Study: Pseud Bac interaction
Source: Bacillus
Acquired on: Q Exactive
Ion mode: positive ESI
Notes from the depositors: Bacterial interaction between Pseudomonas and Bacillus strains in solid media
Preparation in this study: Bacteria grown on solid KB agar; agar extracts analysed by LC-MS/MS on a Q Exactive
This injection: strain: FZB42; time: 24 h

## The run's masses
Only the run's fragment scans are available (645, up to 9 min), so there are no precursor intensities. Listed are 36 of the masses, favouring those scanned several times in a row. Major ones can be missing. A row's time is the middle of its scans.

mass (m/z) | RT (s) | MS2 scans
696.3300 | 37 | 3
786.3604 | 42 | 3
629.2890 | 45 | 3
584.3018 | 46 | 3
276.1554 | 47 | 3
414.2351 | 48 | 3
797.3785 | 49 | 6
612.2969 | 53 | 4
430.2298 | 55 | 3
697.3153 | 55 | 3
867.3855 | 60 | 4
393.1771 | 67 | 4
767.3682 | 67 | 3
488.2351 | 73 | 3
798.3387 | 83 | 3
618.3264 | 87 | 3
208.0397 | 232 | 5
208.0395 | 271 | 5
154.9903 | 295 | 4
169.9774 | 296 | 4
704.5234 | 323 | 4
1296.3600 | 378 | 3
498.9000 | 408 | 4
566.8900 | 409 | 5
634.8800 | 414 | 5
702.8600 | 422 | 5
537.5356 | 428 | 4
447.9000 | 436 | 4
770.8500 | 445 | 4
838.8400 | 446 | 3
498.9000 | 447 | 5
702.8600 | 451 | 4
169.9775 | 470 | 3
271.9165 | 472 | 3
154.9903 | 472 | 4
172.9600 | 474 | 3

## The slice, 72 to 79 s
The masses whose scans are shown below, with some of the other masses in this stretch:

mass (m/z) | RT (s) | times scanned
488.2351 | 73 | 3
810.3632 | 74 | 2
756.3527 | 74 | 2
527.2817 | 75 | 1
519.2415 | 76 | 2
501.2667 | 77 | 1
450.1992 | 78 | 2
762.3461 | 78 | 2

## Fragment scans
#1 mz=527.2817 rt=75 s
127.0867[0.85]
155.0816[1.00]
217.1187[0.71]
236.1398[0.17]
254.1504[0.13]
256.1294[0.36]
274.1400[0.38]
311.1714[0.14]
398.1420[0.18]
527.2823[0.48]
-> Ion C23H39N6O8+, likely [M+H]+ of C23H38N6O8; structure open.
Fragment ions: 527.2823 = C23H39N6O8+ precursor; 398.1420 = C16H22N4O8+•; 274.1400 = C11H20N3O5+; 256.1294 = C11H18N3O4+; 254.1504 = C12H20N3O3+; 236.1398 = C12H18N3O2+
Chance of each structure for C23H38N6O8 [M+H]+: CC(C)C(NC(=O)C1CCCN1C(=O)CN)C(=O)NCC(=O)N1CCCC1C(=O)NC(C(=O)O)C(C)O (in silico), p=11%; other, p=89%

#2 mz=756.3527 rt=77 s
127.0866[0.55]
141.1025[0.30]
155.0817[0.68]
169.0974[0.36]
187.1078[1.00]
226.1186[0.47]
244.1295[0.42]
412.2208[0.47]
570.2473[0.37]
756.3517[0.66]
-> Tentative composition C31H50N9O13+.
Fragment ions: 756.3517 = C31H50N9O13+ precursor; 226.1186 = C10H16N3O3+; 187.1078 = C8H15N2O3+; 169.0974 = C8H13N2O2+; 141.1025 = C7H13N2O+

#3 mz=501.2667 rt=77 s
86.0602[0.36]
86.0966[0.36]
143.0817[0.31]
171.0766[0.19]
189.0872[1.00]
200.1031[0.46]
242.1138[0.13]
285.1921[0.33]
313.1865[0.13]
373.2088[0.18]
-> Ion C21H37N6O8+, likely [M+H]+ of C21H36N6O8; structure open. A better scan would help confirm this.
Fragment ions: 373.2088 = C16H29N4O6+; 285.1921 = C13H25N4O3+; 242.1138 = C10H16N3O4+; 200.1031 = C8H14N3O3+; 189.0872 = C7H13N2O4+; 171.0766 = C7H11N2O3+; 143.0817 = C6H11N2O2+; 86.0966 = C5H12N+; 86.0602 = C4H8NO+

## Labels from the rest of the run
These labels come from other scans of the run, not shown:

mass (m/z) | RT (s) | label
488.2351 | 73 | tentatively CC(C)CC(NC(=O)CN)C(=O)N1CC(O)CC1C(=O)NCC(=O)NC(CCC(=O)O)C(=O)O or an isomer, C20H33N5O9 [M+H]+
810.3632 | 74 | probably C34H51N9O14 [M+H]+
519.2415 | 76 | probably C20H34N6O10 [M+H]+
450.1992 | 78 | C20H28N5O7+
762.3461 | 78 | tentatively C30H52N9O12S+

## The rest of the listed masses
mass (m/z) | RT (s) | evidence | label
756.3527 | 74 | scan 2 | tentatively C31H50N9O13+
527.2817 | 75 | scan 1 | probably C23H38N6O8 [M+H]+
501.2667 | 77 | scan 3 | probably C21H36N6O8 [M+H]+